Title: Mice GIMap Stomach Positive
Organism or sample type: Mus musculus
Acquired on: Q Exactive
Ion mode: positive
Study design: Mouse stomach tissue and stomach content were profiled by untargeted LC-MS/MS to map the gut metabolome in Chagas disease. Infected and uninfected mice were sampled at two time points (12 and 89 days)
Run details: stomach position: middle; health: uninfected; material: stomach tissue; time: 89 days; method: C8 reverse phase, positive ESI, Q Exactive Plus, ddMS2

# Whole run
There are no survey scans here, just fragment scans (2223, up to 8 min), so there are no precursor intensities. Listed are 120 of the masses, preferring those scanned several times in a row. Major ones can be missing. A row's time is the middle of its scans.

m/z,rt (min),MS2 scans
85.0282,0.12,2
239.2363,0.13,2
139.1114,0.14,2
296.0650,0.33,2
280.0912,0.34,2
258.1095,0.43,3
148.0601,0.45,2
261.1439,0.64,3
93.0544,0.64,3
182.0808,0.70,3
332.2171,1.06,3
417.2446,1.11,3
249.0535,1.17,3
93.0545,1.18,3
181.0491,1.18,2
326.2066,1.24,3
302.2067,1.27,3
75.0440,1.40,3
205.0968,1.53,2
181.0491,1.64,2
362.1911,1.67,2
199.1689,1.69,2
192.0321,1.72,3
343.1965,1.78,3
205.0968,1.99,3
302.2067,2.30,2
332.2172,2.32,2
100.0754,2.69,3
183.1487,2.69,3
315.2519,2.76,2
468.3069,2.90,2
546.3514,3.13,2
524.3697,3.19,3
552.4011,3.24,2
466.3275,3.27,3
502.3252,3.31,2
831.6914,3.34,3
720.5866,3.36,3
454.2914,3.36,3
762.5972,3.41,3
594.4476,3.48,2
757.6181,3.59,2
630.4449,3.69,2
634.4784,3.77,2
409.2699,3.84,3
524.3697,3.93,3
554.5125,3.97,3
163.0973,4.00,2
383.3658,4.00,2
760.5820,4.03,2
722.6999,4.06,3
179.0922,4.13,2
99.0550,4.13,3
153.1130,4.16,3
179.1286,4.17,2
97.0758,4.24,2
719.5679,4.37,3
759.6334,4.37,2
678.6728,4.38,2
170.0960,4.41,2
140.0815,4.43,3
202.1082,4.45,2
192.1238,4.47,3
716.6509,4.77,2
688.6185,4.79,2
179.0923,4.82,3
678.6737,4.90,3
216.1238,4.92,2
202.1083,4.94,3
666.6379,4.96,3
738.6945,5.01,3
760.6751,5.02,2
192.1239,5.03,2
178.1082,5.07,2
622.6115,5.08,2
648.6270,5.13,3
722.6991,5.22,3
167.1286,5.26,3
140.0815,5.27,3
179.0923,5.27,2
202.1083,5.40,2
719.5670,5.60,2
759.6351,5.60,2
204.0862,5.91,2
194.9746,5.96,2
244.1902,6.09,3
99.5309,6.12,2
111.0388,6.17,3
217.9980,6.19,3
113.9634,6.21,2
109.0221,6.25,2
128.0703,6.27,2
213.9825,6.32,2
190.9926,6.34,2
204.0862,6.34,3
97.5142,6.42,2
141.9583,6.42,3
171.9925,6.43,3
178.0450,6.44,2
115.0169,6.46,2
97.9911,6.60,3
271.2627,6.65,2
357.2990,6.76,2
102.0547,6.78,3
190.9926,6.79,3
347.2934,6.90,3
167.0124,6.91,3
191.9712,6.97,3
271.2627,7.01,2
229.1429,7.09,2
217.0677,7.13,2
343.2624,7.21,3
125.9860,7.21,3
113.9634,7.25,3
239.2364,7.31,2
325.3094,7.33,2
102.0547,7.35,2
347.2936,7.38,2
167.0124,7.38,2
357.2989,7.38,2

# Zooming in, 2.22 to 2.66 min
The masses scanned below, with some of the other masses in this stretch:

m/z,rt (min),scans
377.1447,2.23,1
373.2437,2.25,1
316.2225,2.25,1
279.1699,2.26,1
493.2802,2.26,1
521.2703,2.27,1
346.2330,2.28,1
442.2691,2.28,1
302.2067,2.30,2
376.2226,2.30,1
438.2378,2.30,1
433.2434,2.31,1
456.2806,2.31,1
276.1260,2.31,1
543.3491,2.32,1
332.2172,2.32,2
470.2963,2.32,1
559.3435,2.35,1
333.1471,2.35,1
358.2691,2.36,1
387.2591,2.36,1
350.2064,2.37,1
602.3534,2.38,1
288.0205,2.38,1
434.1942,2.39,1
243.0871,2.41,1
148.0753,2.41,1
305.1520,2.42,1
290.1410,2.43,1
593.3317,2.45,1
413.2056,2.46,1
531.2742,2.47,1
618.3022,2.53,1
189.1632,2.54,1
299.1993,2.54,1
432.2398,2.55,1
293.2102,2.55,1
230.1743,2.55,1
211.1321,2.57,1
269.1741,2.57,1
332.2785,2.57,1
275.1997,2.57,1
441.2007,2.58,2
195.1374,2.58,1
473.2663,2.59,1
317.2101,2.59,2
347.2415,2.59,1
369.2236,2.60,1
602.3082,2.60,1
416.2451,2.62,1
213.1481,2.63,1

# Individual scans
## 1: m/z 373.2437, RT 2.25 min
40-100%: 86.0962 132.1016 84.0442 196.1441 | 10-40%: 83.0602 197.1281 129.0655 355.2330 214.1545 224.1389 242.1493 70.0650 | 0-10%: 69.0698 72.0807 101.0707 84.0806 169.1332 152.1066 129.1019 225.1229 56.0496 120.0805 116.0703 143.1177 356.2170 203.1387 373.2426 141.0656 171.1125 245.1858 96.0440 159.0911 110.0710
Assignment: Likely formula C17H32N4O5 ([M+H]+, ion C17H33N4O5+).
Peak assignments:
- 373.2426 = C17H33N4O5+ (precursor)
- 355.2330 = C17H31N4O4+ (H2O lost)
- 242.1493 = C11H20N3O3+
- 225.1229 = C11H17N2O3+
- 224.1389 = C11H18N3O2+
- 214.1545 = C10H20N3O2+
- 197.1281 = C10H17N2O2+
- 196.1441 = C10H18N3O+
- 169.1332 = C9H17N2O+
- 152.1066 = C9H14NO+
- 132.1016 = C6H14NO2+
- 129.1019 = C6H13N2O+
- 129.0655 = C5H9N2O2+
- 101.0707 = C4H9N2O+
- 86.0962 = C5H12N+
- 84.0806 = C5H10N+
- 84.0442 = C4H6NO+
- 83.0602 = C4H7N2+
- 72.0807 = C4H10N+
- 70.0650 = C4H8N+
- 69.0698 = C5H9+
Structure candidates for C17H32N4O5 [M+H]+, most likely first:
- Gln-Ile-Leu, CCC(C)C(NC(=O)C(N)CCC(N)=O)C(=O)NC(CC(C)C)C(=O)O: 8%
- Gln-Leu-Ile, CCC(C)C(NC(=O)C(CC(C)C)NC(=O)C(N)CCC(N)=O)C(=O)O: 5%
- Gln-Leu-Leu, CC(C)CC(NC(=O)C(CC(C)C)NC(=O)C(N)CCC(N)=O)C(=O)O: 5%
- not listed: 82%

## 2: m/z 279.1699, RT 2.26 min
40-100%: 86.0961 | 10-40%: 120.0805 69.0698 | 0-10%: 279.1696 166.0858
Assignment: [M+H]+ of C15H22N2O3; a weak lead is H-Leu-Phe-OH, CC(C)CC(N)C(=O)NC(Cc1ccccc1)C(=O)O or something close to it. Class: Carboxylic acids and derivatives.
Peak assignments:
- 279.1696 = C15H23N2O3+ (precursor)
- 166.0858 = C9H12NO2+
- 120.0805 = C8H10N+
- 86.0961 = C5H12N+
- 69.0698 = C5H9+

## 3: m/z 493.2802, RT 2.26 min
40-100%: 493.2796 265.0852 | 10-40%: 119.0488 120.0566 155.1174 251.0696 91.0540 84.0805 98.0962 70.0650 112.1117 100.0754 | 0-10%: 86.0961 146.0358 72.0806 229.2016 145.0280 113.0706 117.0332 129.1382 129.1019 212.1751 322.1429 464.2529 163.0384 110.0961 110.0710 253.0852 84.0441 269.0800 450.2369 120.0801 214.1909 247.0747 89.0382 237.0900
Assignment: Likely formula C28H36N4O4 ([M+H]+, ion C28H37N4O4+).
Peak assignments:
- 493.2796 = C28H37N4O4+ (precursor)
- 464.2529 = C27H34N3O4+ (CH3N lost)
- 450.2369 = C26H32N3O4+ (C2H5N lost)
- 322.1429 = C20H20NO3+
- 269.0800 = C16H13O4+
- 265.0852 = C17H13O3+
- 253.0852 = C16H13O3+
- 251.0696 = C16H11O3+
- 247.0747 = C17H11O2+
- 237.0900 = C16H13O2+
- 229.2016 = C11H25N4O+
- 214.1909 = C11H24N3O+
- 212.1751 = C11H22N3O+
- 163.0384 = C9H7O3+
- 155.1174 = C8H15N2O+
- 146.0358 = C9H6O2+•
- 145.0280 = C9H5O2+
- 129.1382 = C7H17N2+
- 129.1019 = C6H13N2O+
- 120.0801 = C8H10N+
- 120.0566 = C8H8O+•
- 119.0488 = C8H7O+
- 117.0332 = C8H5O+
- 113.0706 = C5H9N2O+
- 112.1117 = C7H14N+
- 110.0961 = C7H12N+
- 110.0710 = C5H8N3+
- 100.0754 = C5H10NO+
- 98.0962 = C6H12N+
- 91.0540 = C7H7+
- 89.0382 = C7H5+
- 86.0961 = C5H12N+
- 84.0805 = C5H10N+
- 84.0441 = C4H6NO+
- 72.0806 = C4H10N+
- 70.0650 = C4H8N+
Structure candidates for C28H36N4O4 [M+H]+, most likely first:
- O=C1C2c3cc(ccc3OC2c2ccc(O)cc2)C2CC(O)=NCCCN1CCCCNCCCN2: 24%
- O=C1CC2NCCCNCCCCN(CCCN1)C(=O)C=Cc1ccc(O)c(c1)Oc1ccc2cc1: 20%
- O=C1CC2NCCCNCCCCN(CCCN1)C(=O)C1c3c(cccc32)OC1c1ccc(O)cc1: 6%
- O=C1CC2NCCCCNCCCN(CCCN1)C(=O)C1c3cc2ccc3OC1c1ccc(O)cc1: 3%
- not listed: 47%

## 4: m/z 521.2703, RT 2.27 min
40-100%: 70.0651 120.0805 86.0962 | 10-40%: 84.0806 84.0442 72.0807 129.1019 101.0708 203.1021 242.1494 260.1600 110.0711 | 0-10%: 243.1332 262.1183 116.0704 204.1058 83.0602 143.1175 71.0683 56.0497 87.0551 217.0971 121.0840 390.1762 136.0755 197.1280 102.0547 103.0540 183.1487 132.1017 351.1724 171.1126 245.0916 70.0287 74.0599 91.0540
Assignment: Small ions: 143.1175 C7H15N2O+, 136.0755 C8H10NO+, 129.1019 C6H13N2O+, 120.0805 C8H10N+, 116.0704 C5H10NO2+, 110.0711 C5H8N3+, 101.0708 C4H9N2O+, 87.0551 C3H7N2O+, 86.0962 C5H12N+, 84.0806 C5H10N+, 84.0442 C4H6NO+, 83.0602 C4H7N2+, 72.0807 C4H10N+, 70.0651 C4H8N+, 56.0497 C3H6N+. Commonly read as 120.0805 (phenylalanine immonium), 86.0962 (leucine or isoleucine immonium), 84.0806 (lysine or pipecolate immonium), though other structures fit. Formula candidates: C24H37N6O7+, score 0.38.

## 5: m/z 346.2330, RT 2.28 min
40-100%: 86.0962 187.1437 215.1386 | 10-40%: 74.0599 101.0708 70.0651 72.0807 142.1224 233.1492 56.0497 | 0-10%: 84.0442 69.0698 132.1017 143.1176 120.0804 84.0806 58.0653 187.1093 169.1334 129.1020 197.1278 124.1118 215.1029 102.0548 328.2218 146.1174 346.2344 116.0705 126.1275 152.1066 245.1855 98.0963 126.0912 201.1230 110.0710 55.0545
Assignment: Likely formula C16H31N3O5 ([M+H]+, ion C16H32N3O5+). Class: Polypeptides.
Peak assignments:
- 346.2344 = C16H32N3O5+ (precursor)
- 233.1492 = C10H21N2O4+
- 215.1386 = C10H19N2O3+
- 187.1437 = C9H19N2O2+
- 143.1176 = C7H15N2O+
- 142.1224 = C8H16NO+
- 132.1017 = C6H14NO2+
- 120.0804 = C8H10N+
- 101.0708 = C4H9N2O+
- 86.0962 = C5H12N+
- 84.0806 = C5H10N+
- 84.0442 = C4H6NO+
- 74.0599 = C3H8NO+
- 72.0807 = C4H10N+
- 70.0651 = C4H8N+
- 69.0698 = C5H9+
- 58.0653 = C3H8N+
- 56.0497 = C3H6N+
Structure candidates for C16H31N3O5 [M+H]+, most likely first:
- Thr-Ile-Ile, CCC(C)C(NC(=O)C(NC(=O)C(N)C(C)O)C(C)CC)C(=O)O: 13%
- Thr-Ile-Leu, CCC(C)C(NC(=O)C(N)C(C)O)C(=O)NC(CC(C)C)C(=O)O: 7%
- Thr-Leu-Ile, CCC(C)C(NC(=O)C(CC(C)C)NC(=O)C(N)C(C)O)C(=O)O: 5%
- not listed: 75%

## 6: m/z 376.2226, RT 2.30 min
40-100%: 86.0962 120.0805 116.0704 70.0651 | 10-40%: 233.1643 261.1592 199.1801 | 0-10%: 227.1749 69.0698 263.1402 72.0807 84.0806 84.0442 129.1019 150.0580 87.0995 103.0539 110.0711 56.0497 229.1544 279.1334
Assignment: [M+H]+ of C20H29N3O4; a weak lead is Leu-Phe-Pro, CC(C)CC(N)C(=O)NC(Cc1ccccc1)C(=O)N1CCCC1C(=O)O or something close to it.
Peak assignments:
- 261.1592 = C15H21N2O2+
- 233.1643 = C14H21N2O+
- 227.1749 = C12H23N2O2+
- 199.1801 = C11H23N2O+
- 120.0805 = C8H10N+
- 116.0704 = C5H10NO2+
- 86.0962 = C5H12N+
- 70.0651 = C4H8N+
- 69.0698 = C5H9+
Structure candidates for C20H29N3O4 [M+H]+, most likely first:
- Leu-Phe-Pro, CC(C)CC(N)C(=O)NC(Cc1ccccc1)C(=O)N1CCCC1C(=O)O: 25%
- Ile-Phe-Pro, CCC(C)C(N)C(=O)NC(Cc1ccccc1)C(=O)N1CCCC1C(=O)O: 9%
- Phe-Leu-Pro, CC(C)CC(NC(=O)C(N)Cc1ccccc1)C(=O)N1CCCC1C(=O)O: 4%
- Phe-Ile-Pro, CCC(C)C(NC(=O)C(N)Cc1ccccc1)C(=O)N1CCCC1C(=O)O: 4%
- not listed: 58%

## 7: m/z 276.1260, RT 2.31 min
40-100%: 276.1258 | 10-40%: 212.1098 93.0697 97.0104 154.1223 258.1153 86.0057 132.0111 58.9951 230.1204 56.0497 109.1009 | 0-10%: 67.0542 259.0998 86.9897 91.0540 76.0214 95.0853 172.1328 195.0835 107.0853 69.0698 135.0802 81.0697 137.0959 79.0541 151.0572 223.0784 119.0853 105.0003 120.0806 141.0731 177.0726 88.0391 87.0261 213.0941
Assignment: [M+H]+ of C12H21NO4S; best candidate, uncertain: 2-(7-carboxyheptyl)-1,3-thiazolidine-4-carboxylic acid, O=C(O)CCCCCCCC1NC(C(=O)O)CS1. Class: Carboxylic acids and derivatives.
Peak assignments:
- 276.1258 = C12H22NO4S+ (precursor)
- 259.0998 = C12H19O4S+ (NH3 lost)
- 258.1153 = C12H20NO3S+ (H2O lost)
- 230.1204 = C11H20NO2S+ (CH2O2 lost)
- 223.0784 = C12H15O2S+ (2 H2O + NH3 lost)
- 213.0941 = C11H17O2S+ (CH5NO2 lost)
- 212.1098 = C11H18NOS+ (CH2O2 + H2O lost)
- 195.0835 = C11H15OS+
- 177.0726 = C11H13S+
- 172.1328 = C9H18NO2+
- 154.1223 = C9H16NO+
- 151.0572 = C9H11S+
- 141.0731 = C8H13S+
- 137.0959 = C9H13O+
- 135.0802 = C9H11O+
- 132.0111 = C4H6NO2S+
- 120.0806 = C8H10N+
- 119.0853 = C9H11+
- 109.1009 = C8H13+
- 107.0853 = C8H11+
- 105.0003 = C3H5O2S+
- 97.0104 = C5H5S+
- 95.0853 = C7H11+
- 93.0697 = C7H9+
- 91.0540 = C7H7+
- 88.0391 = C3H6NO2+
- 87.0261 = C4H7S+
- 86.9897 = C3H3OS+
- 86.0057 = C3H4NS+
- 81.0697 = C6H9+
- 79.0541 = C6H7+
- 76.0214 = C2H6NS+
- 69.0698 = C5H9+
- 67.0542 = C5H7+
- 58.9951 = C2H3S+
- 56.0497 = C3H6N+
Structure candidates for C12H21NO4S [M+H]+, most likely first:
- 2-(7-carboxyheptyl)-1,3-thiazolidine-4-carboxylic acid, O=C(O)CCCCCCCC1NC(C(=O)O)CS1: 68%
- not listed: 32%

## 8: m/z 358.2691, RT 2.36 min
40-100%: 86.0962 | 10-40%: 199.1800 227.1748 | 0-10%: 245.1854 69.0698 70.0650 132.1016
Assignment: Likely formula C18H35N3O4 ([M+H]+, ion C18H36N3O4+).
Peak assignments:
- 245.1854 = C12H25N2O3+
- 227.1748 = C12H23N2O2+
- 199.1800 = C11H23N2O+
- 86.0962 = C5H12N+
- 69.0698 = C5H9+
Structure candidates for C18H35N3O4 [M+H]+, most likely first:
- Leu-leu-leu, CC(C)CC(N)C(=O)NC(CC(C)C)C(=O)NC(CC(C)C)C(=O)O: 15%
- Ile-Ile-Ile, CCC(C)C(N)C(=O)NC(C(=O)NC(C(=O)O)C(C)CC)C(C)CC: 4%
- not listed: 81%

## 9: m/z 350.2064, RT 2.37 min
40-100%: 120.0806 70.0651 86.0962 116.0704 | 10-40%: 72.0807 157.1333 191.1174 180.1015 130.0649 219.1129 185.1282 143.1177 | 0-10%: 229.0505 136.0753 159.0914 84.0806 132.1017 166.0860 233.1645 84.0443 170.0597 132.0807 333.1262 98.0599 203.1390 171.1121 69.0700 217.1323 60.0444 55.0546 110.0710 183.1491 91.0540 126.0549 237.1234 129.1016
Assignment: [M+H]+ of C18H27N3O4; a weak lead is Leu-Ala-Phe, CC(C)CC(N)C(=O)NC(C)C(=O)NC(Cc1ccccc1)C(=O)O or something close to it.
Peak assignments:
- 233.1645 = C14H21N2O+
- 219.1129 = C12H15N2O2+
- 191.1174 = C11H15N2O+
- 185.1282 = C9H17N2O2+
- 180.1015 = C10H14NO2+
- 170.0597 = C11H8NO+
- 166.0860 = C9H12NO2+
- 159.0914 = C10H11N2+
- 157.1333 = C8H17N2O+
- 143.1177 = C7H15N2O+
- 136.0753 = C8H10NO+
- 132.1017 = C6H14NO2+
- 132.0807 = C9H10N+
- 130.0649 = C9H8N+
- 120.0806 = C8H10N+
- 116.0704 = C5H10NO2+
- 98.0599 = C5H8NO+
- 86.0962 = C5H12N+
- 84.0806 = C5H10N+
- 84.0443 = C4H6NO+
- 72.0807 = C4H10N+
- 70.0651 = C4H8N+

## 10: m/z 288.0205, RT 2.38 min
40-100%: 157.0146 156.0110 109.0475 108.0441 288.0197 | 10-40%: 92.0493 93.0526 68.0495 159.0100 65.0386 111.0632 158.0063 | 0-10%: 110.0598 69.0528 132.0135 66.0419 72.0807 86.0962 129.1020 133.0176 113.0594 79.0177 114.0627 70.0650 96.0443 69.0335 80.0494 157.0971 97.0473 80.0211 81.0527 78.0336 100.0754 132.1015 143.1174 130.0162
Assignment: [M+H]+ of C10H10ClN3O3S; best candidate, uncertain: Cc1onc(NS(=O)(=O)c2ccc(N)cc2)c1Cl. This scan alone may not settle the call.
Peak assignments:
- 288.0197 = C10H11ClN3O3S+ (precursor)
- 159.0100 = C6H7O3S+
- 156.0110 = C6H6NO2S+
- 110.0598 = C6H8NO+
- 108.0441 = C6H6NO+
- 92.0493 = C6H6N+
- 68.0495 = C4H6N+
- 65.0386 = C5H5+
Structure candidates for C10H10ClN3O3S [M+H]+, most likely first:
- Cc1onc(NS(=O)(=O)c2ccc(N)cc2)c1Cl: 57%
- not listed: 43%

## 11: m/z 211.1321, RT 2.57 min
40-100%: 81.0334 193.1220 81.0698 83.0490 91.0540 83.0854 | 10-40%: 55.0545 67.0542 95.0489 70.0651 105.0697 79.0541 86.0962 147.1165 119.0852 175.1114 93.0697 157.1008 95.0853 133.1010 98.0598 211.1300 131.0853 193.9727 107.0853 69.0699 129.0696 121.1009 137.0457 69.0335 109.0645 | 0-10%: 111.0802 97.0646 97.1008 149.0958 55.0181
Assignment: Mass differences fit H2O to 193.1220, 2 H2O to 175.1114, 3 H2O to 157.1008, CH2O2 + H2O to 147.1165. Small ions: 149.0958 C10H13O+, 147.1165 C11H15+, 133.1010 C10H13+, 121.1009 C9H13+, 119.0852 C9H11+, 111.0802 C7H11O+, 109.0645 C7H9O+, 107.0853 C8H11+, 105.0697 C8H9+, 97.1008 C7H13+, 97.0646 C6H9O+, 95.0853 C7H11+, 95.0489 C6H7O+, 93.0697 C7H9+, 91.0540 C7H7+, 86.0962 C5H12N+, 83.0854 C6H11+, 83.0490 C5H7O+, 81.0698 C6H9+, 81.0334 C5H5O+, 79.0541 C6H7+, 69.0699 C5H9+, 69.0335 C4H5O+, 67.0542 C5H7+, 55.0545 C4H7+, 55.0181 C3H3O+. Commonly read as 91.0540 (benzyl or tropylium), 86.0962 (leucine or isoleucine immonium), though other structures fit.

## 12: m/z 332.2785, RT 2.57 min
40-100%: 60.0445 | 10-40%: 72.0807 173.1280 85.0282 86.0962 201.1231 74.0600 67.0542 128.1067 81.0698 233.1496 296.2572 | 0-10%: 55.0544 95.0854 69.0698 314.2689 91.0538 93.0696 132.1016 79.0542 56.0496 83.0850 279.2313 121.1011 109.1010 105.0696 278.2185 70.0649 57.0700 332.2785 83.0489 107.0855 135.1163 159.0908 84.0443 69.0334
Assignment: Likely formula C18H37NO4 ([M+H]+, ion C18H38NO4+).
Peak assignments:
- 332.2785 = C18H38NO4+ (precursor)
- 314.2689 = C18H36NO3+ (H2O lost)
- 296.2572 = C18H34NO2+ (2 H2O lost)
- 279.2313 = C18H31O2+ (2 H2O + NH3 lost)
- 132.1016 = C6H14NO2+
- 128.1067 = C7H14NO+
- 121.1011 = C9H13+
- 109.1010 = C8H13+
- 105.0696 = C8H9+
- 95.0854 = C7H11+
- 93.0696 = C7H9+
- 91.0538 = C7H7+
- 86.0962 = C5H12N+
- 85.0282 = C4H5O2+
- 83.0850 = C6H11+
- 81.0698 = C6H9+
- 79.0542 = C6H7+
- 74.0600 = C3H8NO+
- 72.0807 = C4H10N+
- 69.0698 = C5H9+
- 67.0542 = C5H7+
- 60.0445 = C2H6NO+
- 56.0496 = C3H6N+
- 55.0544 = C4H7+

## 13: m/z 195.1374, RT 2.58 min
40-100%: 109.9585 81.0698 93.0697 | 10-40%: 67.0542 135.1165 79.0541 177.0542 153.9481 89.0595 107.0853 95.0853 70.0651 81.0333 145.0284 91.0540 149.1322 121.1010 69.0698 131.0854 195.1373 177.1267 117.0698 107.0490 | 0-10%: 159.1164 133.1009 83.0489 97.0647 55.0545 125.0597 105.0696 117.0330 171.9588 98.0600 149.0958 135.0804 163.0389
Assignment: Mass differences fit H2O to 177.1267, CH2O2 to 149.1322, C2H4O2 to 135.1165. Small ions: 149.1322 C11H17+, 149.0958 C10H13O+, 135.1165 C10H15+, 135.0804 C9H11O+, 133.1009 C10H13+, 125.0597 C7H9O2+, 121.1010 C9H13+, 107.0853 C8H11+, 107.0490 C7H7O+, 105.0696 C8H9+, 97.0647 C6H9O+, 95.0853 C7H11+, 93.0697 C7H9+, 91.0540 C7H7+, 89.0595 C4H9O2+, 83.0489 C5H7O+, 81.0698 C6H9+, 81.0333 C5H5O+, 79.0541 C6H7+, 69.0698 C5H9+, 67.0542 C5H7+, 55.0545 C4H7+. Commonly read as 89.0595 (polyethylene glycol unit), though other structures fit.

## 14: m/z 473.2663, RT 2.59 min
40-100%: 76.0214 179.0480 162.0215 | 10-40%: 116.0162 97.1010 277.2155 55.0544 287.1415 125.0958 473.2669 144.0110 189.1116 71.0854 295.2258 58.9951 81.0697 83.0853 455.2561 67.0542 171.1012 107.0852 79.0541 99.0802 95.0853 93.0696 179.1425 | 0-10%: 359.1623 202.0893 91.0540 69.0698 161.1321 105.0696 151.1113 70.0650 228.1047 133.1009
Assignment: Mass differences fit H2O to 455.2561. Formula candidates: C23H41N2O6S+, score 0.84. The first would be C23H40N2O6S as [M+H]+. Under C23H41N2O6S+: peaks explained: 455.2561 C23H39N2O5S+, 359.1623 C16H27N2O5S+, 295.2258 C18H31O3+, 287.1415 C13H23N2O3S+, 277.2155 C18H29O2+, 228.1047 C11H18NO2S+, 202.0893 C9H16NO2S+, 189.1116 C9H17O4+, 179.1425 C12H19O+, 171.1012 C9H15O3+, 162.0215 C5H8NO3S+, 161.1321 C12H17+, 151.1113 C10H15O+, 144.0110 C5H6NO2S+, 133.1009 C10H13+, 125.0958 C8H13O+, 116.0162 C4H6NOS+, 107.0852 C8H11+, 105.0696 C8H9+, 99.0802 C6H11O+, 97.1010 C7H13+, 95.0853 C7H11+, 93.0696 C7H9+, 91.0540 C7H7+, 83.0853 C6H11+, 81.0697 C6H9+, 79.0541 C6H7+, 76.0214 C2H6NS+, 71.0854 C5H11+, 70.0650 C4H8N+, 69.0698 C5H9+, 67.0542 C5H7+, 58.9951 C2H3S+, 55.0544 C4H7+.

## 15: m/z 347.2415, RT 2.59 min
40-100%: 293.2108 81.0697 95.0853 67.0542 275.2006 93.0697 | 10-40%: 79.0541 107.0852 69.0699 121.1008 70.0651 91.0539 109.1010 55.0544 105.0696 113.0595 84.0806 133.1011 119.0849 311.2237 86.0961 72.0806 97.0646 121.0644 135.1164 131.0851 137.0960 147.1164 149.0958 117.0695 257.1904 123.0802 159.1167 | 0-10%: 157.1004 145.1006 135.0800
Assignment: Mass differences fit 3 H2O to 293.2108. Small ions: 159.1167 C12H15+, 157.1004 C12H13+, 149.0958 C10H13O+, 147.1164 C11H15+, 145.1006 C11H13+, 137.0960 C9H13O+, 135.1164 C10H15+, 135.0800 C9H11O+, 133.1011 C10H13+, 131.0851 C10H11+, 123.0802 C8H11O+, 121.1008 C9H13+, 121.0644 C8H9O+, 119.0849 C9H11+, 117.0695 C9H9+, 113.0595 C6H9O2+, 109.1010 C8H13+, 107.0852 C8H11+, 105.0696 C8H9+, 97.0646 C6H9O+, 95.0853 C7H11+, 93.0697 C7H9+, 91.0539 C7H7+, 86.0961 C5H12N+, 84.0806 C5H10N+, 81.0697 C6H9+, 79.0541 C6H7+, 72.0806 C4H10N+, 70.0651 C4H8N+, 69.0699 C5H9+, 67.0542 C5H7+, 55.0544 C4H7+. Commonly read as 91.0539 (benzyl or tropylium), 86.0961 (leucine or isoleucine immonium), 84.0806 (lysine or pipecolate immonium), though other structures fit.

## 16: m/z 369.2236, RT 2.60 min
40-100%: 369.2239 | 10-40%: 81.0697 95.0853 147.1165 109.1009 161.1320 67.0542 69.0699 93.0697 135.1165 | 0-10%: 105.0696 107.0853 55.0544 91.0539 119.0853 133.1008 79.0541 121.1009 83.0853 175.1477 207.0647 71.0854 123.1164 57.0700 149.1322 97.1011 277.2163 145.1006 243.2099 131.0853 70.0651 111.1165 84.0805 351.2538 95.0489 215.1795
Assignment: Small ions: 161.1320 C12H17+, 149.1322 C11H17+, 147.1165 C11H15+, 145.1006 C11H13+, 135.1165 C10H15+, 133.1008 C10H13+, 131.0853 C10H11+, 123.1164 C9H15+, 121.1009 C9H13+, 119.0853 C9H11+, 111.1165 C8H15+, 109.1009 C8H13+, 107.0853 C8H11+, 105.0696 C8H9+, 97.1011 C7H13+, 95.0853 C7H11+, 95.0489 C6H7O+, 93.0697 C7H9+, 91.0539 C7H7+, 84.0805 C5H10N+, 83.0853 C6H11+, 81.0697 C6H9+, 79.0541 C6H7+, 71.0854 C5H11+, 70.0651 C4H8N+, 69.0699 C5H9+, 67.0542 C5H7+, 57.0700 C4H9+, 55.0544 C4H7+. Commonly read as 91.0539 (benzyl or tropylium), though other structures fit.

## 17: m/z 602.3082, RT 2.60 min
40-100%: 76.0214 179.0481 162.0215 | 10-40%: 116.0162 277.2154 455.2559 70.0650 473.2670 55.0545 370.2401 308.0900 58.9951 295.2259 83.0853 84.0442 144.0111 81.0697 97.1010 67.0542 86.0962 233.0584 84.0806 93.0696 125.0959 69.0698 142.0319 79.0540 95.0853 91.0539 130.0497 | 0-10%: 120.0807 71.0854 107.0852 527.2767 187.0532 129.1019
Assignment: Likely formula C28H47N3O9S ([M+H]+, ion C28H48N3O9S+).
Peak assignments:
- 527.2767 = C26H43N2O7S+ (C2H5NO2 lost)
- 473.2670 = C23H41N2O6S+
- 455.2559 = C23H39N2O5S+
- 370.2401 = C20H36NO3S+
- 295.2259 = C18H31O3+
- 277.2154 = C18H29O2+
- 162.0215 = C5H8NO3S+
- 144.0111 = C5H6NO2S+
- 142.0319 = C6H8NOS+
- 130.0497 = C5H8NO3+
- 129.1019 = C6H13N2O+
- 125.0959 = C8H13O+
- 120.0807 = C8H10N+
- 116.0162 = C4H6NOS+
- 107.0852 = C8H11+
- 97.1010 = C7H13+
- 95.0853 = C7H11+
- 93.0696 = C7H9+
- 91.0539 = C7H7+
- 86.0962 = C5H12N+
- 84.0806 = C5H10N+
- 84.0442 = C4H6NO+
- 83.0853 = C6H11+
- 81.0697 = C6H9+
- 79.0540 = C6H7+
- 76.0214 = C2H6NS+
- 71.0854 = C5H11+
- 70.0650 = C4H8N+
- 69.0698 = C5H9+
- 67.0542 = C5H7+
- 58.9951 = C2H3S+
- 55.0545 = C4H7+

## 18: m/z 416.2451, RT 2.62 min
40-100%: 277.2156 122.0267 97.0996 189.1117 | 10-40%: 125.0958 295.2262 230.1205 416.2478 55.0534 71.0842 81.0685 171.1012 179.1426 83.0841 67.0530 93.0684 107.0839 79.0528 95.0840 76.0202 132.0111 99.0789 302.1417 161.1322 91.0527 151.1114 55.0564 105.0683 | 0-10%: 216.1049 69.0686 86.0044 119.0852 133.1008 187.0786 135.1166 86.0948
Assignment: Ion formula probably C21H38NO5S+.
Peak assignments:
- 416.2478 = C21H38NO5S+ (precursor)
- 302.1417 = C14H24NO4S+
- 295.2262 = C18H31O3+
- 277.2156 = C18H29O2+
- 230.1205 = C11H20NO2S+
- 216.1049 = C10H18NO2S+
- 189.1117 = C9H17O4+
- 187.0786 = C9H15O2S+
- 179.1426 = C12H19O+
- 171.1012 = C9H15O3+
- 161.1322 = C12H17+
- 151.1114 = C10H15O+
- 135.1166 = C10H15+
- 133.1008 = C10H13+
- 132.0111 = C4H6NO2S+
- 125.0958 = C8H13O+
- 122.0267 = C3H8NO2S+
- 119.0852 = C9H11+
- 55.0534 = C4H7+
Structure candidates for C21H37NO5S [M+H]+, most likely first:
- CCCCCC=CC(CC(=O)CCCCCCCC(=O)O)SCC(N)C(=O)O (in silico): 15%
- not listed: 85%

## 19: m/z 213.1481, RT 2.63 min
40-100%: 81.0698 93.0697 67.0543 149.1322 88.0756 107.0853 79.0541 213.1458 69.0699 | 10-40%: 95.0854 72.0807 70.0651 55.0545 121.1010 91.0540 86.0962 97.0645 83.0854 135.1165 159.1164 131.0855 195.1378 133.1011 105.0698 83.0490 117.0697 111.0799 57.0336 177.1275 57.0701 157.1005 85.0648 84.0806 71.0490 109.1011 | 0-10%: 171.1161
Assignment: Mass differences fit H2O to 195.1378, 2 H2O to 177.1275, 3 H2O to 159.1164, CH2O2 + H2O to 149.1322. Small ions: 149.1322 C11H17+, 135.1165 C10H15+, 121.1010 C9H13+, 111.0799 C7H11O+, 109.1011 C8H13+, 107.0853 C8H11+, 97.0645 C6H9O+, 95.0854 C7H11+, 93.0697 C7H9+, 85.0648 C5H9O+, 83.0854 C6H11+, 83.0490 C5H7O+, 81.0698 C6H9+, 79.0541 C6H7+, 71.0490 C4H7O+, 69.0699 C5H9+, 67.0543 C5H7+, 57.0701 C4H9+, 57.0336 C3H5O+, 55.0545 C4H7+.

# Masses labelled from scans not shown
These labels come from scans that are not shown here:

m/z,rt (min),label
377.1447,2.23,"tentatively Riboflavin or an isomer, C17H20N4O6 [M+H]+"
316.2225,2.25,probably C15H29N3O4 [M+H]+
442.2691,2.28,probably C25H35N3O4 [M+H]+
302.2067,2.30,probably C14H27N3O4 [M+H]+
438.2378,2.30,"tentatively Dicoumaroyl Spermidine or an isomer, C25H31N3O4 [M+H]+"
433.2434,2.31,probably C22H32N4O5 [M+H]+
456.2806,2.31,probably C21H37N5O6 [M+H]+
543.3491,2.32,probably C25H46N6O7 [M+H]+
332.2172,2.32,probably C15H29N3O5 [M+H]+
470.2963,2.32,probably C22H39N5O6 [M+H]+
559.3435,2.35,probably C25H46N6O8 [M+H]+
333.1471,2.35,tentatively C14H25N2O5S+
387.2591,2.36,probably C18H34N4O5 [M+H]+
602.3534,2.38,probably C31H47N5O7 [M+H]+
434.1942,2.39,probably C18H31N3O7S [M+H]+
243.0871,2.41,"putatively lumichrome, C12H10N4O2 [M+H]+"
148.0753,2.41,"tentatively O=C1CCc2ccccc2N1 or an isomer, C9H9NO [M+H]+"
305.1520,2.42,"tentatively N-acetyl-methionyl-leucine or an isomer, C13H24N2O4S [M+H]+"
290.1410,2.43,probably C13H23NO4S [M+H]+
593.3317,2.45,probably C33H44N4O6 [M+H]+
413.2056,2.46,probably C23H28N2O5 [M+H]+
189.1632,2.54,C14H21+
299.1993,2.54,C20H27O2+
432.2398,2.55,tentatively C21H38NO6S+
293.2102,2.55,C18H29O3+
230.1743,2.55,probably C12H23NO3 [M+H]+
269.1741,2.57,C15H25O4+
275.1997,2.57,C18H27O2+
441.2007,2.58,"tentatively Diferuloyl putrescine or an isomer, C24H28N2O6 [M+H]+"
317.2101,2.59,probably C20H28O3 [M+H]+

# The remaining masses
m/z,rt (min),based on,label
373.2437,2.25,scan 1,probably C17H32N4O5 [M+H]+
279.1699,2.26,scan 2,"tentatively H-Leu-Phe-OH or an isomer, C15H22N2O3 [M+H]+"
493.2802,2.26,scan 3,probably C28H36N4O4 [M+H]+
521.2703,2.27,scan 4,unknown
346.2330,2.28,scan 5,probably C16H31N3O5 [M+H]+
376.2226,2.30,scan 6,"tentatively Leu-Phe-Pro or an isomer, C20H29N3O4 [M+H]+"
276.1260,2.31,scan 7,"tentatively 2-(7-carboxyheptyl)-1,3-thiazolidine-4-carboxylic acid, C12H21NO4S [M+H]+"
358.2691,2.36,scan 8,probably C18H35N3O4 [M+H]+
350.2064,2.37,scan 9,"tentatively Leu-Ala-Phe or an isomer, C18H27N3O4 [M+H]+"
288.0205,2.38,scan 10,"tentatively Cc1onc(NS(=O)(=O)c2ccc(N)cc2)c1Cl, C10H10ClN3O3S [M+H]+, often an added standard"
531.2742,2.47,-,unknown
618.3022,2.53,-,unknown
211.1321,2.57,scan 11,unknown
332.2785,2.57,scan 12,probably C18H37NO4 [M+H]+
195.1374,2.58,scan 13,unknown
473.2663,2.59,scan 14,unknown
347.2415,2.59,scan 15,unknown
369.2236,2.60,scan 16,unknown
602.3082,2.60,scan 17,probably C28H47N3O9S [M+H]+
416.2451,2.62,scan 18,tentatively C21H38NO5S+
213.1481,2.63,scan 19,unknown